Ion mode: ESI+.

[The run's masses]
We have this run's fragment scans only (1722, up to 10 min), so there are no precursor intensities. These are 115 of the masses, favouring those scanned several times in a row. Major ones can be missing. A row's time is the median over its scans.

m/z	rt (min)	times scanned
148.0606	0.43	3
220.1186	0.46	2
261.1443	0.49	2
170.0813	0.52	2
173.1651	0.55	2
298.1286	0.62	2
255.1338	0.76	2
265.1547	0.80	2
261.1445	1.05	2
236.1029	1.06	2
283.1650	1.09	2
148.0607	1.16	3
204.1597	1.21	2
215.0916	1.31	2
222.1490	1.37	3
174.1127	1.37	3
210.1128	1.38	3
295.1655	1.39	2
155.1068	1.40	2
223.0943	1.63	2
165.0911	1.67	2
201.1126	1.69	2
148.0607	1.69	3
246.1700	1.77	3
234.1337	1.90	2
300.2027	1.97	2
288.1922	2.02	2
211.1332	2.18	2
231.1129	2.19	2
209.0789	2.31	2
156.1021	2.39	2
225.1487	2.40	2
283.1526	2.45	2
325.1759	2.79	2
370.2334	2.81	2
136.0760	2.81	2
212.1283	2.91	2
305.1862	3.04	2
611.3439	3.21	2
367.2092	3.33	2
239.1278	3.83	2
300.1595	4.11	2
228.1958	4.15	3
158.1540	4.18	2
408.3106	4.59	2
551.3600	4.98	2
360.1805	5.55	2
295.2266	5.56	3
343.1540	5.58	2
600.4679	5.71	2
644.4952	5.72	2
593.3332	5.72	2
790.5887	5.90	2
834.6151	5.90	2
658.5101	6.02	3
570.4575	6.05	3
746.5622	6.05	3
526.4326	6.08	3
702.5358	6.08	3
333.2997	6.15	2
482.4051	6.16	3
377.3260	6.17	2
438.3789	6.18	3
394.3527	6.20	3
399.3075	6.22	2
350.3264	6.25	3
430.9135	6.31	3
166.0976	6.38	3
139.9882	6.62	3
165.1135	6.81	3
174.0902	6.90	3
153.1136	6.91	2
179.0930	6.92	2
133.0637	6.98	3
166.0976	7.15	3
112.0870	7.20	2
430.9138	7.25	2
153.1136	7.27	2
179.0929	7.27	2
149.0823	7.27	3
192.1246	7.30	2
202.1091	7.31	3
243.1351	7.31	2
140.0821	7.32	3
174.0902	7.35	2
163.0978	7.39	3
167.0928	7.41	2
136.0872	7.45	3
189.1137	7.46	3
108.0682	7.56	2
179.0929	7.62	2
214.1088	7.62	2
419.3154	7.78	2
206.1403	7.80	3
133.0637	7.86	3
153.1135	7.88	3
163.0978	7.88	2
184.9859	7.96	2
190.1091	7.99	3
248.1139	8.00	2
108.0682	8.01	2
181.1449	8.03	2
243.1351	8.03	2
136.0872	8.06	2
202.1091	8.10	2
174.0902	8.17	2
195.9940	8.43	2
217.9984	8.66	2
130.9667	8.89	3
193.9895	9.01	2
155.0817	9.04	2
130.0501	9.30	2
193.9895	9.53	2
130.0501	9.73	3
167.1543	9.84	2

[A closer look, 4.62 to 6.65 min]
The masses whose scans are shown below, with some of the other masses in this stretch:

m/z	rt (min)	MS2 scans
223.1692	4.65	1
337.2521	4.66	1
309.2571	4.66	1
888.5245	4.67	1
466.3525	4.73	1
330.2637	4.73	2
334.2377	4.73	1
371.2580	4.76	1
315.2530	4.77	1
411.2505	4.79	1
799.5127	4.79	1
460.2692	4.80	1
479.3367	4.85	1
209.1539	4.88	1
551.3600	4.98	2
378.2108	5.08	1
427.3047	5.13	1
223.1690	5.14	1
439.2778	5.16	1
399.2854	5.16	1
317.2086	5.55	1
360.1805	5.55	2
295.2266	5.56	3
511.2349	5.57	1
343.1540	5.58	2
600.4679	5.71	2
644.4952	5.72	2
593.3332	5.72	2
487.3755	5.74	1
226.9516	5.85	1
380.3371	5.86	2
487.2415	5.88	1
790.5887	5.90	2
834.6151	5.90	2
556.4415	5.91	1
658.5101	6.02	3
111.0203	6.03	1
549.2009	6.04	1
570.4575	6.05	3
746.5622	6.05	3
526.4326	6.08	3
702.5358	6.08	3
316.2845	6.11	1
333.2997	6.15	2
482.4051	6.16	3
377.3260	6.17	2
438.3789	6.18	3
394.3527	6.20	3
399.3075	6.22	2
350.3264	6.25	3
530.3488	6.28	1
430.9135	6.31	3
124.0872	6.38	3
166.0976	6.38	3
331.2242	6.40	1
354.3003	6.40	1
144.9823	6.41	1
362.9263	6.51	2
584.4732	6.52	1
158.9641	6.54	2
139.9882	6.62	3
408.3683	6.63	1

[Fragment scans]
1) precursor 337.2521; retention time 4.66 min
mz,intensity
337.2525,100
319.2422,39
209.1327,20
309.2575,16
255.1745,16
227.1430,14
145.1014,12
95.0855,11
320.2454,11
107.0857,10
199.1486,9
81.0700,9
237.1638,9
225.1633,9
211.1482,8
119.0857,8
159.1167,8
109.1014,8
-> Composition C24H33O+; not identified further.
Peak assignments:
m/z 337.2525 precursor
m/z 319.2422 C24H31+
m/z 309.2575 C23H33+
m/z 255.1745 C18H23O+
m/z 237.1638 C18H21+
m/z 227.1430 C16H19O+
m/z 225.1633 C17H21+
m/z 211.1482 C16H19+
m/z 209.1327 C16H17+
m/z 199.1486 C15H19+
m/z 159.1167 C12H15+
m/z 145.1014 C11H13+
m/z 119.0857 C9H11+
m/z 109.1014 C8H13+
m/z 107.0857 C8H11+
m/z 95.0855 C7H11+
m/z 81.0700 C6H9+

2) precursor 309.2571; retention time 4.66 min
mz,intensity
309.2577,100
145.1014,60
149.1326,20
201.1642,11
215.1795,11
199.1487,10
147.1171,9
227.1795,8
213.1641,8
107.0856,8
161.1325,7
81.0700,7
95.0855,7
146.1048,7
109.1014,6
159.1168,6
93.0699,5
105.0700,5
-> Composition C23H33+; not identified further. May be an in-source fragment.
Peak assignments:
m/z 309.2577 precursor
m/z 227.1795 C17H23+
m/z 215.1795 C16H23+
m/z 213.1641 C16H21+
m/z 201.1642 C15H21+
m/z 199.1487 C15H19+
m/z 161.1325 C12H17+
m/z 159.1168 C12H15+
m/z 149.1326 C11H17+
m/z 147.1171 C11H15+
m/z 145.1014 C11H13+
m/z 109.1014 C8H13+
m/z 107.0856 C8H11+
m/z 105.0700 C8H9+
m/z 95.0855 C7H11+
m/z 93.0699 C7H9+
m/z 81.0700 C6H9+

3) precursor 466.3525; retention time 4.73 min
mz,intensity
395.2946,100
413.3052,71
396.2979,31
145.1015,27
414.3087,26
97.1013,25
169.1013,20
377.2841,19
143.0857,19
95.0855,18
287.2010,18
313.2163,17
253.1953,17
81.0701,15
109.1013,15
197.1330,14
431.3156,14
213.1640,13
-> Ion C27H48NO5+, likely [M+NH4]+ of C27H44O5; structure open. Likely class: Steroids and steroid derivatives.
Ranked candidates for C27H44O5 [M+NH4]+:
3alpha,12alpha-Dihydroxy-7-oxo-5beta-cholestan-26-oic acid, CC(CCCC(C)C1CCC2C3C(=O)CC4CC(O)CCC4(C)C3CC(O)C12C)C(=O)O: 15%
CC1(C)CCC(C(C)(O)C2CCC3(O)C4=CCC5CC(O)C(O)CC5(C)C4CCC23C)O1: 4%
not listed: 81%
Peak assignments:
m/z 431.3156 C27H43O4+
m/z 413.3052 C27H41O3+
m/z 395.2946 C27H39O2+
m/z 377.2841 C27H37O+
m/z 253.1953 C19H25+
m/z 213.1640 C16H21+
m/z 197.1330 C15H17+
m/z 169.1013 C13H13+
m/z 145.1015 C11H13+
m/z 143.0857 C11H11+
m/z 109.1013 C8H13+
m/z 97.1013 C7H13+
m/z 95.0855 C7H11+
m/z 81.0701 C6H9+

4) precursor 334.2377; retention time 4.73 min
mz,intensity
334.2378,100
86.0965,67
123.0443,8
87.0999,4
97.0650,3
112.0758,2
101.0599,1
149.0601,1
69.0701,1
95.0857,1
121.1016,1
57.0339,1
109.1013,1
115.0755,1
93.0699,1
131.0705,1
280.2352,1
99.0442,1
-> Ion C20H32NO3+, likely [M+H]+ of C20H31NO3; structure open. Likely class: Piperidines.
Ranked candidates for C20H31NO3 [M+H]+:
O=C(CCCCCCCCc1ccc(O)c(O)c1)N1CCCCC1 (in silico): 22%
not listed: 78%
Peak assignments:
m/z 334.2378 precursor
m/z 123.0443 C7H7O2+
m/z 86.0965 C5H12N+

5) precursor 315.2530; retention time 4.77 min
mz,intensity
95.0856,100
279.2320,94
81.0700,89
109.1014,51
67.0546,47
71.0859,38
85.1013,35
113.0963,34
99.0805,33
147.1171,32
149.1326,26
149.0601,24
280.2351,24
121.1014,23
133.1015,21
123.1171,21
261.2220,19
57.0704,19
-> Ion C18H35O4+, likely [M+H]+ of C18H34O4; structure open.
Ranked candidates for C18H34O4 [M+H]+:
18-hydroxy-(9,10)-epoxy-octadecanoate, O=C(O)CCCCCCCC1OC1CCCCCCCCO: 10%
not listed: 90%
Peak assignments:
m/z 279.2320 C18H31O2+
m/z 261.2220 C18H29O+
m/z 149.1326 C11H17+
m/z 147.1171 C11H15+
m/z 133.1015 C10H13+
m/z 123.1171 C9H15+
m/z 121.1014 C9H13+
m/z 113.0963 C7H13O+
m/z 109.1014 C8H13+
m/z 99.0805 C6H11O+
m/z 95.0856 C7H11+
m/z 85.1013 C6H13+
m/z 81.0700 C6H9+
m/z 71.0859 C5H11+
m/z 67.0546 C5H7+
m/z 57.0704 C4H9+

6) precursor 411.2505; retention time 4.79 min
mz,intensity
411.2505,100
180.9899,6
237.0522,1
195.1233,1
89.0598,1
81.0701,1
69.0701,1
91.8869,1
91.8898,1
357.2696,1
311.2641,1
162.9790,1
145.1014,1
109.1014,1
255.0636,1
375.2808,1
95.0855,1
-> Tentatively 3,12-Diketocholanic acid, CC(CCC(=O)O)C1CCC2C3CCC4CC(=O)CCC4(C)C3CC(=O)C12C (C24H36O4, [M+Na]+). Likely class: Steroids and steroid derivatives. This ion alone may not settle the call.
Peak assignments:
m/z 411.2505 precursor
m/z 255.0636 C13H12NaO4+
m/z 145.1014 C11H13+
m/z 109.1014 C8H13+
m/z 95.0855 C7H11+
m/z 81.0701 C6H9+
m/z 69.0701 C5H9+

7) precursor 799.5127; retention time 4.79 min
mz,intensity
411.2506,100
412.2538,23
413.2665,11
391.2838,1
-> Elutes with scan 6, and together they fit one molecule, C24H36O4, as [M+Na]+ there and [2M+Na]+ here. The ion is then C48H72NaO8+.
Peak assignments:
m/z 413.2665 C24H38NaO4+
m/z 411.2506 C24H36NaO4+

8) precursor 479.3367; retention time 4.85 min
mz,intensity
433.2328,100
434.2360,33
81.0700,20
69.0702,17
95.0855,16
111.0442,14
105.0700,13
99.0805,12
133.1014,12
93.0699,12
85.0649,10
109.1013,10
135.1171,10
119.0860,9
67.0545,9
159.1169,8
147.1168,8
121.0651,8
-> Ion formula probably C28H47O6+. A better scan would help confirm this. Much of the strong signal is not assigned to this ion.

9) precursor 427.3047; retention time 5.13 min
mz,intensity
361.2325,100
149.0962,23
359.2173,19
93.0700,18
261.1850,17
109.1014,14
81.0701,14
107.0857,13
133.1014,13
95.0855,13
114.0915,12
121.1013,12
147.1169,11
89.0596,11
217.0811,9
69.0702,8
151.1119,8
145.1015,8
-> By mass alone: 151.1119 C10H15O+, 149.0962 C10H13O+, 147.1169 C11H15+, 145.1015 C11H13+, 133.1014 C10H13+, 121.1013 C9H13+, 114.0915 C6H12NO+, 109.1014 C8H13+, 107.0857 C8H11+, 95.0855 C7H11+, 93.0700 C7H9+, 89.0596 C4H9O2+, 81.0701 C6H9+, 69.0702 C5H9+. No confident formula. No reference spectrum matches.

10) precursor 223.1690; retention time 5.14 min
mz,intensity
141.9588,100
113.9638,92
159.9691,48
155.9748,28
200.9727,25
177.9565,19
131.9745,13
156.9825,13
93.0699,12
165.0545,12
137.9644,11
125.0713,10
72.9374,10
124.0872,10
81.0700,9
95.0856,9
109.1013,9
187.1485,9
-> Ion C14H23O2+, likely [M+H]+ of C14H22O2; structure open. Much of the strong signal is not assigned to this ion.

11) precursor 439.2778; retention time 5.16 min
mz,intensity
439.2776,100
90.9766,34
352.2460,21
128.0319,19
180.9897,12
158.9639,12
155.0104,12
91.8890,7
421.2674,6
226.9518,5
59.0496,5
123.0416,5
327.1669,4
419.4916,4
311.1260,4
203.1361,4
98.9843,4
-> Ion C21H40N2NaO6+, likely [M+Na]+ of C21H40N2O6; structure open.
Peak assignments:
m/z 439.2776 precursor
m/z 421.2674 C21H38N2NaO5+
m/z 352.2460 C18H35NNaO4+
m/z 128.0319 C3H7NNaO3+
m/z 123.0416 C5H8NaO2+
m/z 59.0496 C3H7O+

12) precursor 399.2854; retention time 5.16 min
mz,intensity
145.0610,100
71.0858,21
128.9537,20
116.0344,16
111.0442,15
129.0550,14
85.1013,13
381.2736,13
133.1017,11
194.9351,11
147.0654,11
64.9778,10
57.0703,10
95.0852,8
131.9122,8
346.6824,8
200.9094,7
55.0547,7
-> Ion formula probably C21H39N2O5+. This ion alone may not settle the call.
Peak assignments:
m/z 145.0610 C5H9N2O3+
m/z 133.1017 C10H13+
m/z 129.0550 C6H9O3+
m/z 116.0344 C4H6NO3+
m/z 111.0442 C6H7O2+
m/z 95.0852 C7H11+
m/z 85.1013 C6H13+
m/z 71.0858 C5H11+
m/z 57.0703 C4H9+
m/z 55.0547 C4H7+

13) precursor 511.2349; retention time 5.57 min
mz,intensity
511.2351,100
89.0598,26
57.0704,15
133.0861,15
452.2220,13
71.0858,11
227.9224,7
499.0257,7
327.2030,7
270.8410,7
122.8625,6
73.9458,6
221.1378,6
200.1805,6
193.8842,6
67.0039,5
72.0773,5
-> By mass alone: 133.0861 C6H13O3+, 89.0598 C4H9O2+, 71.0858 C5H11+, 57.0704 C4H9+. Often a marker: 133.0861 (polyethylene glycol unit), 89.0598 (polyethylene glycol unit); isomers are possible. No confident formula. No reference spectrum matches.

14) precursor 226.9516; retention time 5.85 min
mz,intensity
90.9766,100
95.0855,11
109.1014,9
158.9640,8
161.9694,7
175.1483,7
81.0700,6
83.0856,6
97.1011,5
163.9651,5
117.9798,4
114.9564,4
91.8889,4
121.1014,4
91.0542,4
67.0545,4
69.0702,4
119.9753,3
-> Likely salt cluster ion. A better scan would help confirm this.

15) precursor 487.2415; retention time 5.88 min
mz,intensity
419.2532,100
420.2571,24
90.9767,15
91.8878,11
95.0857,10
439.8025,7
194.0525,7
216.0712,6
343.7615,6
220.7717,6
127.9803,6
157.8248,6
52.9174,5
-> By mass alone: 95.0857 C7H11+. Formula candidates: C30H35N2O2S+ 0.29. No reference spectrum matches.

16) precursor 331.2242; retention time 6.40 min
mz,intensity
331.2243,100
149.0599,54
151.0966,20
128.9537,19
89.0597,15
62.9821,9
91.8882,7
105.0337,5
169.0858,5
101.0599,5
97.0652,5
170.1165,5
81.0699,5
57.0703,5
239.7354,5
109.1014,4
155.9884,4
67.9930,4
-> Ion formula probably C19H32NaO3+. This ion alone may not settle the call.
Peak assignments:
m/z 331.2243 precursor
m/z 169.0858 C9H13O3+
m/z 149.0599 C9H9O2+
m/z 109.1014 C8H13+
m/z 105.0337 C7H5O+
m/z 101.0599 C5H9O2+
m/z 97.0652 C6H9O+
m/z 81.0699 C6H9+
m/z 57.0703 C4H9+

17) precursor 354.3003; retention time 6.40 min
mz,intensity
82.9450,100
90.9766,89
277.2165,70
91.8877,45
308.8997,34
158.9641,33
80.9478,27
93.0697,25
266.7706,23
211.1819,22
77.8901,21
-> Ion formula probably C21H40NO3+. Much of the strong signal is not assigned to this ion.

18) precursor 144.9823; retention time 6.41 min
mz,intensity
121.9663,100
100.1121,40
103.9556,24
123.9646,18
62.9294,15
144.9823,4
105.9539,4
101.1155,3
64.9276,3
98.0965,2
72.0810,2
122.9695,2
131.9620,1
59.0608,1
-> Likely inorganic or metal-containing ion.

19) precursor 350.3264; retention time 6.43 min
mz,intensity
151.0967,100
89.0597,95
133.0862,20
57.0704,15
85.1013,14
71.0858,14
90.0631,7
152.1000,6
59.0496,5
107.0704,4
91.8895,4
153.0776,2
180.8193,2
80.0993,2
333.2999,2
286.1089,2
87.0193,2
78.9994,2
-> Tentatively 2-[2-(2-tridecoxyethoxy)ethoxy]ethanol, CCCCCCCCCCCCCOCCOCCOCCO or a related isomer (C19H40O4, [M+NH4]+). Likely class: Organooxygen compounds.
Peak assignments:
m/z 151.0967 C6H15O4+
m/z 107.0704 C4H11O3+
m/z 85.1013 C6H13+
m/z 71.0858 C5H11+
m/z 59.0496 C3H7O+
m/z 57.0704 C4H9+

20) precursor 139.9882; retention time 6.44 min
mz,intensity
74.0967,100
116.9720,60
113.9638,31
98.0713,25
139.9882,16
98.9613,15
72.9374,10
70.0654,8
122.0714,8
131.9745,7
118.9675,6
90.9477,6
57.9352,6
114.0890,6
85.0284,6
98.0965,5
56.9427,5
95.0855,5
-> Likely inorganic or metal-containing ion. A better scan would help confirm this.

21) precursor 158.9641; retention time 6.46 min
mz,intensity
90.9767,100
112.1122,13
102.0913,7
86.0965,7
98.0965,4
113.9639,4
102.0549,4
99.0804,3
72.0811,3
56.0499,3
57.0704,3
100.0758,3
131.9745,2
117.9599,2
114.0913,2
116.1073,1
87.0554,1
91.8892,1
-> No confident formula. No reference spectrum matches.

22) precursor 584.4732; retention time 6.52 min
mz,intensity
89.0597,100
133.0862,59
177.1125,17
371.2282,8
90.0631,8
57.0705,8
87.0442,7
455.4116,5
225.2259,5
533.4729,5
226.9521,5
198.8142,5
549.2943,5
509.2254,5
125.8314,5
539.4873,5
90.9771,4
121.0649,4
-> Tentatively CCCCCCCCCCCCCCOCCOCCOCCOCCOCCOCCOCCOCCO or a related isomer (C30H62O9, [M+NH4]+). Likely class: Organooxygen compounds.
Peak assignments:
m/z 455.4116 C28H55O4+
m/z 371.2282 C16H35O9+
m/z 177.1125 C8H17O4+
m/z 133.0862 C6H13O3+
m/z 121.0649 C8H9O+
m/z 89.0597 C4H9O2+
m/z 87.0442 C4H7O2+
m/z 57.0705 C4H9+

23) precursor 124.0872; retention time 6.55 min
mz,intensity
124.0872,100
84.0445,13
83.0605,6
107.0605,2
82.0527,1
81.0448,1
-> Composition C6H10N3+; not identified further.

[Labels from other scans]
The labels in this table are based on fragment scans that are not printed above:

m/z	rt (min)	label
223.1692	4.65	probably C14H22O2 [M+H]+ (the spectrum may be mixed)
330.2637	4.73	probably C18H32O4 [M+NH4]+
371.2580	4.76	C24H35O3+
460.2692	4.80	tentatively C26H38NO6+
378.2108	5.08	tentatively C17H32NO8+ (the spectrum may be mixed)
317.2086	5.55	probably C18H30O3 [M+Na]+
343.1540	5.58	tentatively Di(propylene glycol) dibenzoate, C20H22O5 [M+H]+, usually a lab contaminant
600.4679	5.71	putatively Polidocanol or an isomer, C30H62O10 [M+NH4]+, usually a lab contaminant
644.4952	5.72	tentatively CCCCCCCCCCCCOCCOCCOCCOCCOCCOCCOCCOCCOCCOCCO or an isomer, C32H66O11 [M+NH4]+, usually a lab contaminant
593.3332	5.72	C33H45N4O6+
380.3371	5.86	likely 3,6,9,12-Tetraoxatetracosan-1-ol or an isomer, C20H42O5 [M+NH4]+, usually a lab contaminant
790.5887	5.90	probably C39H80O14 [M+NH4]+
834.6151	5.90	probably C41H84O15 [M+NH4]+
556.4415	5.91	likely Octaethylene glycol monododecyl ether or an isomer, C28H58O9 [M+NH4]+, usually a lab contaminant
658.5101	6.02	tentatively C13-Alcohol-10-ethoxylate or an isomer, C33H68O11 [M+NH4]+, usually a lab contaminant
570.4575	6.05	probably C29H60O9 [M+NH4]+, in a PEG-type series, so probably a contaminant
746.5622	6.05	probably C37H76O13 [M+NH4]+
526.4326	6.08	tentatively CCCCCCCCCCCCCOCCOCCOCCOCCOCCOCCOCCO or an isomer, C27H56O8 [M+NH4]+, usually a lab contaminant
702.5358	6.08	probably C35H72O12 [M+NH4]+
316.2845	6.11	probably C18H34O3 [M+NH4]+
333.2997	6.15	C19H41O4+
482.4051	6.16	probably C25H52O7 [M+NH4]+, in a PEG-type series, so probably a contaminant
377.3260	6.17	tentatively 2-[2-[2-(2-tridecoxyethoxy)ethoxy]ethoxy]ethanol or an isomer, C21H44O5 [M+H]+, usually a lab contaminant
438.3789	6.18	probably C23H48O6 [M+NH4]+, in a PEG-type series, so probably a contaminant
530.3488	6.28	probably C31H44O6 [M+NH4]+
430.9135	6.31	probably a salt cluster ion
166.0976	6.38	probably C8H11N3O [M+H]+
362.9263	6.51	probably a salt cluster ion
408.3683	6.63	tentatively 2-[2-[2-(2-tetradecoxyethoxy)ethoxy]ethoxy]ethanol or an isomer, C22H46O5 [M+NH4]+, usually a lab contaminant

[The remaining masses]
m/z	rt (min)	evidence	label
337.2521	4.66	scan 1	C24H33O+
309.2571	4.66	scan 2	probably C23H33+
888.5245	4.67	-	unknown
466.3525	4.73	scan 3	probably C27H44O5 [M+NH4]+
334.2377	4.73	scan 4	probably C20H31NO3 [M+H]+
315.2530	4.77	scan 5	probably C18H34O4 [M+H]+
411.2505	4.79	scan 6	tentatively 3,12-Diketocholanic acid, C24H36O4 [M+Na]+
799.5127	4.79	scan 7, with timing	probably [2M+Na]+ of the molecule that gives 411.2505 (tentatively 3,12-Diketocholanic acid)
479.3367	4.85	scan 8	tentatively C28H47O6+ (the spectrum may be mixed)
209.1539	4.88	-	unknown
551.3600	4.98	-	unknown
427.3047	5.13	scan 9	unknown
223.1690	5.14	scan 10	probably C14H22O2 [M+H]+ (the spectrum may be mixed)
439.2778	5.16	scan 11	probably C21H40N2O6 [M+Na]+
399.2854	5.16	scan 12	tentatively C21H39N2O5+
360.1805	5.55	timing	probably [M+NH4]+ of the molecule that gives 343.1540 (tentatively Di(propylene glycol) dibenzoate), usually a lab contaminant
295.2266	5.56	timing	probably [M+H]+ of the molecule that gives 317.2086 (C18H30O3)
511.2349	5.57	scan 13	unknown
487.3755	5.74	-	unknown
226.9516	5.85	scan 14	probably a salt cluster ion
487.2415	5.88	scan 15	unknown
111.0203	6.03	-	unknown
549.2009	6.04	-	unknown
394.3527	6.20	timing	probably [M+NH4]+ of the molecule that gives 377.3260 (C21H44O5), usually a lab contaminant
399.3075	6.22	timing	probably [M+Na]+ of the molecule that gives 377.3260 (C21H44O5), usually a lab contaminant
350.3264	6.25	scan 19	tentatively 2-[2-(2-tridecoxyethoxy)ethoxy]ethanol or an isomer, C19H40O4 [M+NH4]+, usually a lab contaminant
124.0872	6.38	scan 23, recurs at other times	probably C6H10N3+ (perhaps background, or a peak's tail)
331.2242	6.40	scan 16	tentatively C19H32NaO3+
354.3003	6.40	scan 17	tentatively C21H40NO3+ (the spectrum may be mixed)
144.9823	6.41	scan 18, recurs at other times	probably an inorganic or metal-containing ion (perhaps background, or a peak's tail)
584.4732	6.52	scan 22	tentatively CCCCCCCCCCCCCCOCCOCCOCCOCCOCCOCCOCCOCCO or an isomer, C30H62O9 [M+NH4]+, usually a lab contaminant
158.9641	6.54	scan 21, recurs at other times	unknown (perhaps background, or a peak's tail)
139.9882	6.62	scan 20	probably an inorganic or metal-containing ion

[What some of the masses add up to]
- At 4.79 min, 2 masses probably come from one molecule, tentatively 3,12-Diketocholanic acid (C24H36O4): 411.2505 [M+Na]+ and 799.5127 [2M+Na]+.
- At 5.55 min, 2 masses probably come from one molecule, C18H30O3: 317.2086 [M+Na]+ and 295.2266 [M+H]+.
- At 5.58 min, 2 masses probably come from one molecule, tentatively Di(propylene glycol) dibenzoate (C20H22O5), usually a lab contaminant: 343.1540 [M+H]+ and 360.1805 [M+NH4]+.
- At 6.17 min, 3 masses probably come from one molecule, tentatively 2-[2-[2-(2-tridecoxyethoxy)ethoxy]ethoxy]ethanol or an isomer (C21H44O5), usually a lab contaminant: 377.3260 [M+H]+, 399.3075 [M+Na]+ and 394.3527 [M+NH4]+.